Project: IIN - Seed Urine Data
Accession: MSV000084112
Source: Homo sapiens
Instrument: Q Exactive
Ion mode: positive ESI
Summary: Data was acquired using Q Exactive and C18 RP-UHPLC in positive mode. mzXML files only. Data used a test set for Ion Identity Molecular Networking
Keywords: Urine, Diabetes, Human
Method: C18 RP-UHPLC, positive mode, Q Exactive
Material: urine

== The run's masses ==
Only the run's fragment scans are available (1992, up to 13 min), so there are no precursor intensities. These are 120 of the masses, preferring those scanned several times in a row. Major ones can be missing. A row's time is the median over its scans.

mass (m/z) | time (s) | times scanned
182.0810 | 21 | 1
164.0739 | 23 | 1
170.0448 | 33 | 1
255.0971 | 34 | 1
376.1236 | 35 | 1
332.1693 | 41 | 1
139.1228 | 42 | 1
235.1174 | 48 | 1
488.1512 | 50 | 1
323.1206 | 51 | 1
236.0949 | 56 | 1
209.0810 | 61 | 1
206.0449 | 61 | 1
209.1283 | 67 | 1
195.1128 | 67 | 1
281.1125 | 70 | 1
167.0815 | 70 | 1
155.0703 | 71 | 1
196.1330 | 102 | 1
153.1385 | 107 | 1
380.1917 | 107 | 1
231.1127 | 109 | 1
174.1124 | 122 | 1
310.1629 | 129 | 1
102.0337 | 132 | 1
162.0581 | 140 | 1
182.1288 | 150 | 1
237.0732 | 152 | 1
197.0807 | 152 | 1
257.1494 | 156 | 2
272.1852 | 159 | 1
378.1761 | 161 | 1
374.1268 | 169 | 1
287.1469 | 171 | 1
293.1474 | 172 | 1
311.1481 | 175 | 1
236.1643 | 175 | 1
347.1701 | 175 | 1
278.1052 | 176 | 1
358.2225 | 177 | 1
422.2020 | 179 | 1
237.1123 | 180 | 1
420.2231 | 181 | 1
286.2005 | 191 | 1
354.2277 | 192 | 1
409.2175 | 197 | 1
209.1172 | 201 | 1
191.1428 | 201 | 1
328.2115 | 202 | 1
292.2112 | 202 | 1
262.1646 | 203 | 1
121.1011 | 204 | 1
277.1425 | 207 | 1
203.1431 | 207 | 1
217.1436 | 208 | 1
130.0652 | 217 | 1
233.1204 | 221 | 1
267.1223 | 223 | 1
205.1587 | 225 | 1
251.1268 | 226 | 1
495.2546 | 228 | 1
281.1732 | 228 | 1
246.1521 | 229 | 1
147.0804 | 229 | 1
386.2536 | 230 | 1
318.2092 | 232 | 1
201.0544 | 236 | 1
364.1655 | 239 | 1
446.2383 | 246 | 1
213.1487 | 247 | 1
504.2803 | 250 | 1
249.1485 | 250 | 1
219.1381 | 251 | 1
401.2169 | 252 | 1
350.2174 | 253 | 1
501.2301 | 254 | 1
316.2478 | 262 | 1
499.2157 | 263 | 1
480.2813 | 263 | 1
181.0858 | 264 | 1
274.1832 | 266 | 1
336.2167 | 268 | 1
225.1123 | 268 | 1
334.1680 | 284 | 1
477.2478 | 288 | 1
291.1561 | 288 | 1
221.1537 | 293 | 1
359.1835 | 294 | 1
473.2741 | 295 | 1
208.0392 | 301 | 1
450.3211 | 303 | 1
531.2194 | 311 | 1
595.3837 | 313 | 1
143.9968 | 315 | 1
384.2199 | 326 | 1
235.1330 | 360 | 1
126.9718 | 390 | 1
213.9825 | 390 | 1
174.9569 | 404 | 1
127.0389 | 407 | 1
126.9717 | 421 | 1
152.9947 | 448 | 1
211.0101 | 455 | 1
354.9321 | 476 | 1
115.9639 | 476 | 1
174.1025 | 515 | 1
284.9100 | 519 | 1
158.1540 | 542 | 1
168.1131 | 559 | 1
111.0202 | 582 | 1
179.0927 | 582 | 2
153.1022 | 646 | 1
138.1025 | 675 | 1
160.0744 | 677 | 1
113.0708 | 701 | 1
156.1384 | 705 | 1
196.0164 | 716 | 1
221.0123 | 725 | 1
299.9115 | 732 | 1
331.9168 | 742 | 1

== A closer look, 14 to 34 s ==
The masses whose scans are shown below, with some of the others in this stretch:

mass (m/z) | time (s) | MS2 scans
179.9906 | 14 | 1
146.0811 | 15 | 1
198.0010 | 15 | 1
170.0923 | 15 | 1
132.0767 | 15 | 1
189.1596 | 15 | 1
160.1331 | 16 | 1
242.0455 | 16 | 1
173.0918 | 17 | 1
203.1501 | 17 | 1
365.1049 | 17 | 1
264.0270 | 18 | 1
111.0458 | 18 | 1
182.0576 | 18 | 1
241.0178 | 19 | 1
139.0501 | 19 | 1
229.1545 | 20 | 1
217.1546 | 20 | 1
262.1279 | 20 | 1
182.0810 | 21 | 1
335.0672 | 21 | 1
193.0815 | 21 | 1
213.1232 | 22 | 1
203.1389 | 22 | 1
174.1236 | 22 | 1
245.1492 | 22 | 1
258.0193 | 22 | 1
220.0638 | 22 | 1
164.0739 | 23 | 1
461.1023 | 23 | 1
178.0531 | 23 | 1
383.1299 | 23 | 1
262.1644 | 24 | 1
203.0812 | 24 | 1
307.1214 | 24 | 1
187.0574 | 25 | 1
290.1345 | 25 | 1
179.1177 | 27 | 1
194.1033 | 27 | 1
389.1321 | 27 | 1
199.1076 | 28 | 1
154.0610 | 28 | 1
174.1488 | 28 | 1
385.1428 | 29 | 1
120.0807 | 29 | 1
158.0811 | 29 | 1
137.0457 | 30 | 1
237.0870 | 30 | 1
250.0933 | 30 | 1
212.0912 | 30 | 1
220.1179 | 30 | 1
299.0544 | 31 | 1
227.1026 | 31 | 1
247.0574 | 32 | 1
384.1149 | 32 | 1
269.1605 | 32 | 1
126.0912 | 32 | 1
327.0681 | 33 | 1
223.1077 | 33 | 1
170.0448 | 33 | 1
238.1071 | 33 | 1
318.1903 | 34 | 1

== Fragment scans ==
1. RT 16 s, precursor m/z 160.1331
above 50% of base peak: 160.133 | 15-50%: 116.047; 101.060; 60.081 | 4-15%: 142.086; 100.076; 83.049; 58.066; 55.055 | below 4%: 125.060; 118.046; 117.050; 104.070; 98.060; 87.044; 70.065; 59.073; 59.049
Precursor loses C3H9N to 101.060. Ion formula C8H18NO2+; adduct and structure open. A better scan would help confirm this.

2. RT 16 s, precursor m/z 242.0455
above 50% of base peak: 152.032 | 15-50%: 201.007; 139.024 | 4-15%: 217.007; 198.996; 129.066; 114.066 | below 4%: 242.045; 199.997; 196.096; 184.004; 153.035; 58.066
C8H13NNaO4S+; most likely C8H13NO4S as [M+Na]+. No structure assigned.
Ranked candidates for C8H13NO4S [M+Na]+:
N-acetylalliin, C=CCS(=O)CC(NC(C)=O)C(=O)O, p=12%
none of these, p=88%

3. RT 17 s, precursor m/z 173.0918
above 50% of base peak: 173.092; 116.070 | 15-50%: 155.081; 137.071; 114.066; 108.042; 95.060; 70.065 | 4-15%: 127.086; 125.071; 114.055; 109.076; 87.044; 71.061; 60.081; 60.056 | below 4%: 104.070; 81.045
C7H13N2O3+; most likely C7H12N2O3 as [M+H]+. No structure assigned.
Ranked candidates for C7H12N2O3 [M+H]+:
Glycyl-L-proline, NCC(=O)N1CCCC1C(=O)O, p=47%
none of these, p=53%

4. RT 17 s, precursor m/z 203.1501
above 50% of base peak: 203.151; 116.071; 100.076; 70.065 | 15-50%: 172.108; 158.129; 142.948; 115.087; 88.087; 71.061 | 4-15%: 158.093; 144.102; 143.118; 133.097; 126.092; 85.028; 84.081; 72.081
Peaks explained: 172.108 C7H14N3O2+, 158.129 C7H16N3O+, 116.071 C5H10NO2+, 100.076 C5H10NO+, 88.087 C3H10N3+, 70.065 C4H8N+. C8H19N4O2+; most likely C8H18N4O2 as [M+H]+. No structure assigned. Class: Carboxylic acids and derivatives.
Ranked candidates for C8H18N4O2 [M+H]+:
Symmetric dimethylarginine, CN=C(NC)NCCCC(N)C(=O)O, p=42%
none of these, p=58%

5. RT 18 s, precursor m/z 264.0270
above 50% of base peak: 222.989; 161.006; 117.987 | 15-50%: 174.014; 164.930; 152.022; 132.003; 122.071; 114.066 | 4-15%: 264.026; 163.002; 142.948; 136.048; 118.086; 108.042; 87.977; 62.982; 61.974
Comes out with scan 2, and together they fit one molecule, C8H13NO4S, as [M+Na]+ there and [M+2Na-H]+ here. Going by this scan only: By mass alone: 122.071 C6H8N3+, 114.066 C4H8N3O+. Formula: undetermined. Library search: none.

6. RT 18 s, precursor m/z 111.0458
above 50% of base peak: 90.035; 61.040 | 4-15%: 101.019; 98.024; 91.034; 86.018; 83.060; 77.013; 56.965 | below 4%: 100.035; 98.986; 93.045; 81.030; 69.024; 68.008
Formula: undetermined. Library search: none.

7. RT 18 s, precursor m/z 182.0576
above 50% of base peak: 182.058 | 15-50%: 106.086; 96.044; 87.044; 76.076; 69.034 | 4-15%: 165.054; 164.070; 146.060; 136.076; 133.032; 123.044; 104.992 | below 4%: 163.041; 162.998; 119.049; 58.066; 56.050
Best ion formula, uncertain: C10H9NNaO+. This ion alone may not settle the call.

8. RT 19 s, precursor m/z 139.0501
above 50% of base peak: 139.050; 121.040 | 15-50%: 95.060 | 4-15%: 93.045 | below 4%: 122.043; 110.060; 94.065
Level 2: Urocanic acid | C6H6N2O2 | [M+H]+ | O=C(O)C=Cc1c[nH]cn1

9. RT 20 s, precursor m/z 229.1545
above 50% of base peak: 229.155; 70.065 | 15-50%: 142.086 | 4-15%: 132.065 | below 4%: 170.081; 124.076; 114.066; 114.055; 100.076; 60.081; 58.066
Peaks explained: 142.086 C7H12NO2+, 70.065 C4H8N+. Ion formula C11H21N2O3+; adduct and structure open.

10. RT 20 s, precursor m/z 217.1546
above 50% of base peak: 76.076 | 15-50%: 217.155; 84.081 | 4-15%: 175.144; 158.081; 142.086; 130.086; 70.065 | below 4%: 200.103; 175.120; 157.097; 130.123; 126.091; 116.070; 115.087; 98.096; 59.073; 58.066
Ion formula C10H21N2O3+; adduct and structure open.

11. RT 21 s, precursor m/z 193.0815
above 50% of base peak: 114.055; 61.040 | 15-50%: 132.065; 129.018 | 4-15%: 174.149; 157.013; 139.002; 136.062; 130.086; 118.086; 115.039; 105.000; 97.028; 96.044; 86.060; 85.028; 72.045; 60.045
C6H13N2O5+; most likely C6H12N2O5 as [M+H]+. No structure assigned.
Ranked candidates for C6H12N2O5 [M+H]+:
[(3R,4S,5R)-3,4-dihydroxy-5-(hydroxymethyl)oxolan-2-yl]urea, NC(=O)NC1OC(CO)C(O)C1O, p=22%
[(3R,4S,5R)-3,4,5-trihydroxyoxan-2-yl]urea, NC(=O)NC1OCC(O)C(O)C1O, p=9%
none of these, p=69%

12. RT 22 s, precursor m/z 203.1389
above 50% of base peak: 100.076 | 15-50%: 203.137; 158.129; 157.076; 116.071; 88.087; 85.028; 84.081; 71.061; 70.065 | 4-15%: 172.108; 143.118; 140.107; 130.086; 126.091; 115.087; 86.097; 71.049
Ion formula C9H19N2O3+; adduct and structure open.

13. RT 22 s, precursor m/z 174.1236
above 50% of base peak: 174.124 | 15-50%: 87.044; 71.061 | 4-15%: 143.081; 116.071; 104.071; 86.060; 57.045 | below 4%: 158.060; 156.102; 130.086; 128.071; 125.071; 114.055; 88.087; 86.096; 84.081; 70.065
C7H16N3O2+; most likely C7H15N3O2 as [M+H]+. No structure assigned.
Ranked candidates for C7H15N3O2 [M+H]+:
CN=C(NC)NCCCC(=O)O (in silico), p=21%
none of these, p=79%

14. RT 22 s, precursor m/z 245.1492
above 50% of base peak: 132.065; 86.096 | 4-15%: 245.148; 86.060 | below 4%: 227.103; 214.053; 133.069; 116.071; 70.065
Ion formula C11H21N2O4+; adduct and structure open.

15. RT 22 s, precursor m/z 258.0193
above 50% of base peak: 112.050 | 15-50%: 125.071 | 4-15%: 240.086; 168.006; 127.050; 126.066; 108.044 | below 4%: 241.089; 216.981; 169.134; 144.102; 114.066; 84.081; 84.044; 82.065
Ion formula C8H13KNO4S+; adduct and structure open. This ion alone may not settle the call.

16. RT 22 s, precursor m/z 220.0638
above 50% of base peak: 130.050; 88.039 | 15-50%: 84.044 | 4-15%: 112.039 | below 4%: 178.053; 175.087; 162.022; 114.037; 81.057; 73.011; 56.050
C8H14NO4S+; most likely C8H13NO4S as [M+H]+. No structure assigned. Class: Carboxylic acids and derivatives.
Ranked candidates for C8H13NO4S [M+H]+:
N-acetylalliin, C=CCS(=O)CC(NC(C)=O)C(=O)O, p=13%
none of these, p=87%

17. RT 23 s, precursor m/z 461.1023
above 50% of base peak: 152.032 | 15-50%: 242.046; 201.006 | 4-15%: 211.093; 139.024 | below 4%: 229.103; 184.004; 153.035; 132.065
Elutes with scan 16, and together they fit one molecule, C8H13NO4S, as [M+H]+ there and [2M+Na]+ here. So this ion is probably C16H26N2NaO8S2+.
Ranked candidates for C8H13NO4S [2M+Na]+:
N-acetylalliin, C=CCS(=O)CC(NC(C)=O)C(=O)O, p=22%
none of these, p=78%

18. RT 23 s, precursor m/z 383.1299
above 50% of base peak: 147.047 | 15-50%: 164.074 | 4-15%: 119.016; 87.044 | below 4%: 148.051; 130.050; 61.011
Candidate ion formulas, none certain: C14H27N2O6S2+ 0.26. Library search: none.

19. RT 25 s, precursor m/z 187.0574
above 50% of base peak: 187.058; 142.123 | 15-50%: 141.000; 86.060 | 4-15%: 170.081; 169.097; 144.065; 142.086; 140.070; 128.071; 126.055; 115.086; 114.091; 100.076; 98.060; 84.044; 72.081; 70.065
Best ion formula, uncertain: C6H12NaO5+. This ion alone may not settle the call. Some main peaks are unassigned, so the spectrum may be mixed.

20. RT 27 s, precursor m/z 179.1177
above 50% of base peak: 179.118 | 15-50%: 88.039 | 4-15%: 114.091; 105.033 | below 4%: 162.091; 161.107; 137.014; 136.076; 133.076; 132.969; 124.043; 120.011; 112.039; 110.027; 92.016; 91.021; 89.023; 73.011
Precursor loses H2O to 161.107, C2H6O to 133.076. Assigned ions: 114.091 C6H12NO+, 105.033 C7H5O+. Best ion formula, uncertain: C10H15N2O+.

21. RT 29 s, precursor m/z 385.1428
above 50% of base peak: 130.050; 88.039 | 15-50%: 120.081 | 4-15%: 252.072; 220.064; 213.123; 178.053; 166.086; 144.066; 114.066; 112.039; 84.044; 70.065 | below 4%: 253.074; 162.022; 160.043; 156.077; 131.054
Best ion formula, uncertain: C17H25N2O6S+.
Ranked candidates for C17H24N2O6S [M+H]+:
CC(=O)NC(CSCC(O)CO)C(=O)NC(Cc1ccccc1)C(=O)O (in silico), p=10%
none of these, p=90%

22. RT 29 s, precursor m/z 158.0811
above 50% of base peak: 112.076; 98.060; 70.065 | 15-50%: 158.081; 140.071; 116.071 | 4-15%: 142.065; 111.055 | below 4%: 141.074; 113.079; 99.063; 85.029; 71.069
Precursor loses H2O to 140.071, C2H2O to 116.071, CH2O2 to 112.076, C2H4O2 to 98.060. Assigned ions: 140.071 C7H10NO2+, 112.076 C6H10NO+, 98.060 C5H8NO+, 70.065 C4H8N+. Likely N-acetylproline, CC(=O)N1CCCC1C(=O)O (C7H11NO3, [M+H]+).
Ranked candidates for C7H11NO3 [M+H]+:
N-acetylproline, CC(=O)N1CCCC1C(=O)O, p=80%
none of these, p=20%

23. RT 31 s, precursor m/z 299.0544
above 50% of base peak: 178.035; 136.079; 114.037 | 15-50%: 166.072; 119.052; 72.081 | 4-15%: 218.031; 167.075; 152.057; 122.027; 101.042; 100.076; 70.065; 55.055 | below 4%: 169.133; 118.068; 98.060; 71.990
Peaks explained: 178.035 C6H12NOS2+, 166.072 C6H16NS2+, 136.079 C5H14NOS+, 119.052 C5H11OS+, 114.037 C5H8NS+, 72.081 C4H10N+. [M+H]+ of C9H18N2O3S3; best candidate, uncertain: Sulforaphane-cysteine, C[S+]([O-])CCCCNC(=S)SCC(N)C(=O)O.
Ranked candidates for C9H18N2O3S3 [M+H]+:
Sulforaphane-cysteine, C[S+]([O-])CCCCNC(=S)SCC(N)C(=O)O, p=52%
none of these, p=48%

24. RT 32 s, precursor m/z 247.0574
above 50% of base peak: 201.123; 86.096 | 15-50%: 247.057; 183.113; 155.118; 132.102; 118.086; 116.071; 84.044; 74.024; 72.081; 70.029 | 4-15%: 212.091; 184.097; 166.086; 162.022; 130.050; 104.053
By mass alone: 118.086 C5H12NO2+, 86.096 C5H12N+, 84.044 C4H6NO+, 72.081 C4H10N+, 70.029 C3H4NO+. Possible markers: 86.096 (leucine or isoleucine immonium), 84.044 (glutamate or glutamine fragment). Formula: undetermined. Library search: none.

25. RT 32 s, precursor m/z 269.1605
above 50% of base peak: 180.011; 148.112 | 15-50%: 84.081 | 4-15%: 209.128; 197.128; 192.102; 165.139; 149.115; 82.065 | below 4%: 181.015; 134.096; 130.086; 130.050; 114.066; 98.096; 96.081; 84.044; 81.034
By mass alone: 165.139 C10H17N2+, 148.112 C10H14N+, 84.081 C5H10N+, 82.065 C5H8N+. Possible markers: 84.081 (lysine or pipecolate immonium). Formula: undetermined. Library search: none.

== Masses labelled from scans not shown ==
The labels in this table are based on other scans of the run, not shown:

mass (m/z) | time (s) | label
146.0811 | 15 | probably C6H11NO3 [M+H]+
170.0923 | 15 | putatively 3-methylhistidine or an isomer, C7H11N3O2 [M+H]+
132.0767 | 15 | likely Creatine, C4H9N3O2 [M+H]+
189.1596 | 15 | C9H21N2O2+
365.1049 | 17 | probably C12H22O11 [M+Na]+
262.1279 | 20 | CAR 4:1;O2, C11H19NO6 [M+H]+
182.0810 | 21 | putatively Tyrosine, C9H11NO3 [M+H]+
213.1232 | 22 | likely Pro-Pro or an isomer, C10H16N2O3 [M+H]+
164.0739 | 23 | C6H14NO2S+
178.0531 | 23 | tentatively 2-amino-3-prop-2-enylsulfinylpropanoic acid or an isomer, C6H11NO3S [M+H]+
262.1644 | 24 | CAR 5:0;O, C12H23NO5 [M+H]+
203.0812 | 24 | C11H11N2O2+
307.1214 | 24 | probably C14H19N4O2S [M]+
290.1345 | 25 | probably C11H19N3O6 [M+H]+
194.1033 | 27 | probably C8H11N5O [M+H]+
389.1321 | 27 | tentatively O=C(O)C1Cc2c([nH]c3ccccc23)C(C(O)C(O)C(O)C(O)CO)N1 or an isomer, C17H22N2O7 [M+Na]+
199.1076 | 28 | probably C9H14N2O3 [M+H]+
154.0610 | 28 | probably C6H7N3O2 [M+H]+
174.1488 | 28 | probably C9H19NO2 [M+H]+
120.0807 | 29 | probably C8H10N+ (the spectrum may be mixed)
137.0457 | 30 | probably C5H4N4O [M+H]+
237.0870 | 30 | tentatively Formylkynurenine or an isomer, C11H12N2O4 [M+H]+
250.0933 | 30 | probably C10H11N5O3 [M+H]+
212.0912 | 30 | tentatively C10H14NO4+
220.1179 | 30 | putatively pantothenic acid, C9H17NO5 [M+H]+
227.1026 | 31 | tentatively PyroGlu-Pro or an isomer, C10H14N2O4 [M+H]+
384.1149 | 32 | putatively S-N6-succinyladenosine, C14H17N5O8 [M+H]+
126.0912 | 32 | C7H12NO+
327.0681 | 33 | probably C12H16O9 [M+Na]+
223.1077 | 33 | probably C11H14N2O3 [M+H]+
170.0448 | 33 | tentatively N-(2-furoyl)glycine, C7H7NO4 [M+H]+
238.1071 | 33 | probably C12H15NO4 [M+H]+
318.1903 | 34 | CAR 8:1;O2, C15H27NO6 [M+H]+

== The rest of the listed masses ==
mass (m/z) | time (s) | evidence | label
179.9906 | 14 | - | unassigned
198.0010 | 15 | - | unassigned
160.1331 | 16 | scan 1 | probably C8H18NO2+
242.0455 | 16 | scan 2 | probably C8H13NO4S [M+Na]+
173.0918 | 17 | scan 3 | probably C7H12N2O3 [M+H]+
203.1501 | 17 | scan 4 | probably C8H18N4O2 [M+H]+
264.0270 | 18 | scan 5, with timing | probably [M+2Na-H]+ of the molecule that gives 220.0638 (C8H13NO4S)
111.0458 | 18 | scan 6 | unassigned
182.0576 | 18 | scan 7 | tentatively C10H9NNaO+
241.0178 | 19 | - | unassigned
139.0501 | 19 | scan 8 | putatively Urocanic acid, C6H6N2O2 [M+H]+
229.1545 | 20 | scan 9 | C11H21N2O3+
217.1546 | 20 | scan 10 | C10H21N2O3+
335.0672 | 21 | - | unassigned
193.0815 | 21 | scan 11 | probably C6H12N2O5 [M+H]+
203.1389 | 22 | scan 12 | C9H19N2O3+
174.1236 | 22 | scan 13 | probably C7H15N3O2 [M+H]+
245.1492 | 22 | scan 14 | C11H21N2O4+
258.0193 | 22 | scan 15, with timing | probably [M+K]+ of the molecule that gives 220.0638 (C8H13NO4S)
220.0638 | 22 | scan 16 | probably C8H13NO4S [M+H]+
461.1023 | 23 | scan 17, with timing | probably [2M+Na]+ of the molecule that gives 220.0638 (C8H13NO4S)
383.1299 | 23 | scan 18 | unassigned
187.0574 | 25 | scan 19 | tentatively C6H12NaO5+ (the spectrum may be mixed)
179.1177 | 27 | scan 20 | tentatively C10H15N2O+
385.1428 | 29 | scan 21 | tentatively C17H25N2O6S+
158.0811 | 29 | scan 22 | likely N-acetylproline, C7H11NO3 [M+H]+
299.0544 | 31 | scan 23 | tentatively Sulforaphane-cysteine, C9H18N2O3S3 [M+H]+
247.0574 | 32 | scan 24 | unassigned
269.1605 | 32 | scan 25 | unassigned

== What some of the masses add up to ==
- At 22 s, 4 masses probably come from one molecule, C8H13NO4S: 220.0638 [M+H]+, 258.0193 [M+K]+, 264.0270 [M+2Na-H]+ and 461.1023 [2M+Na]+.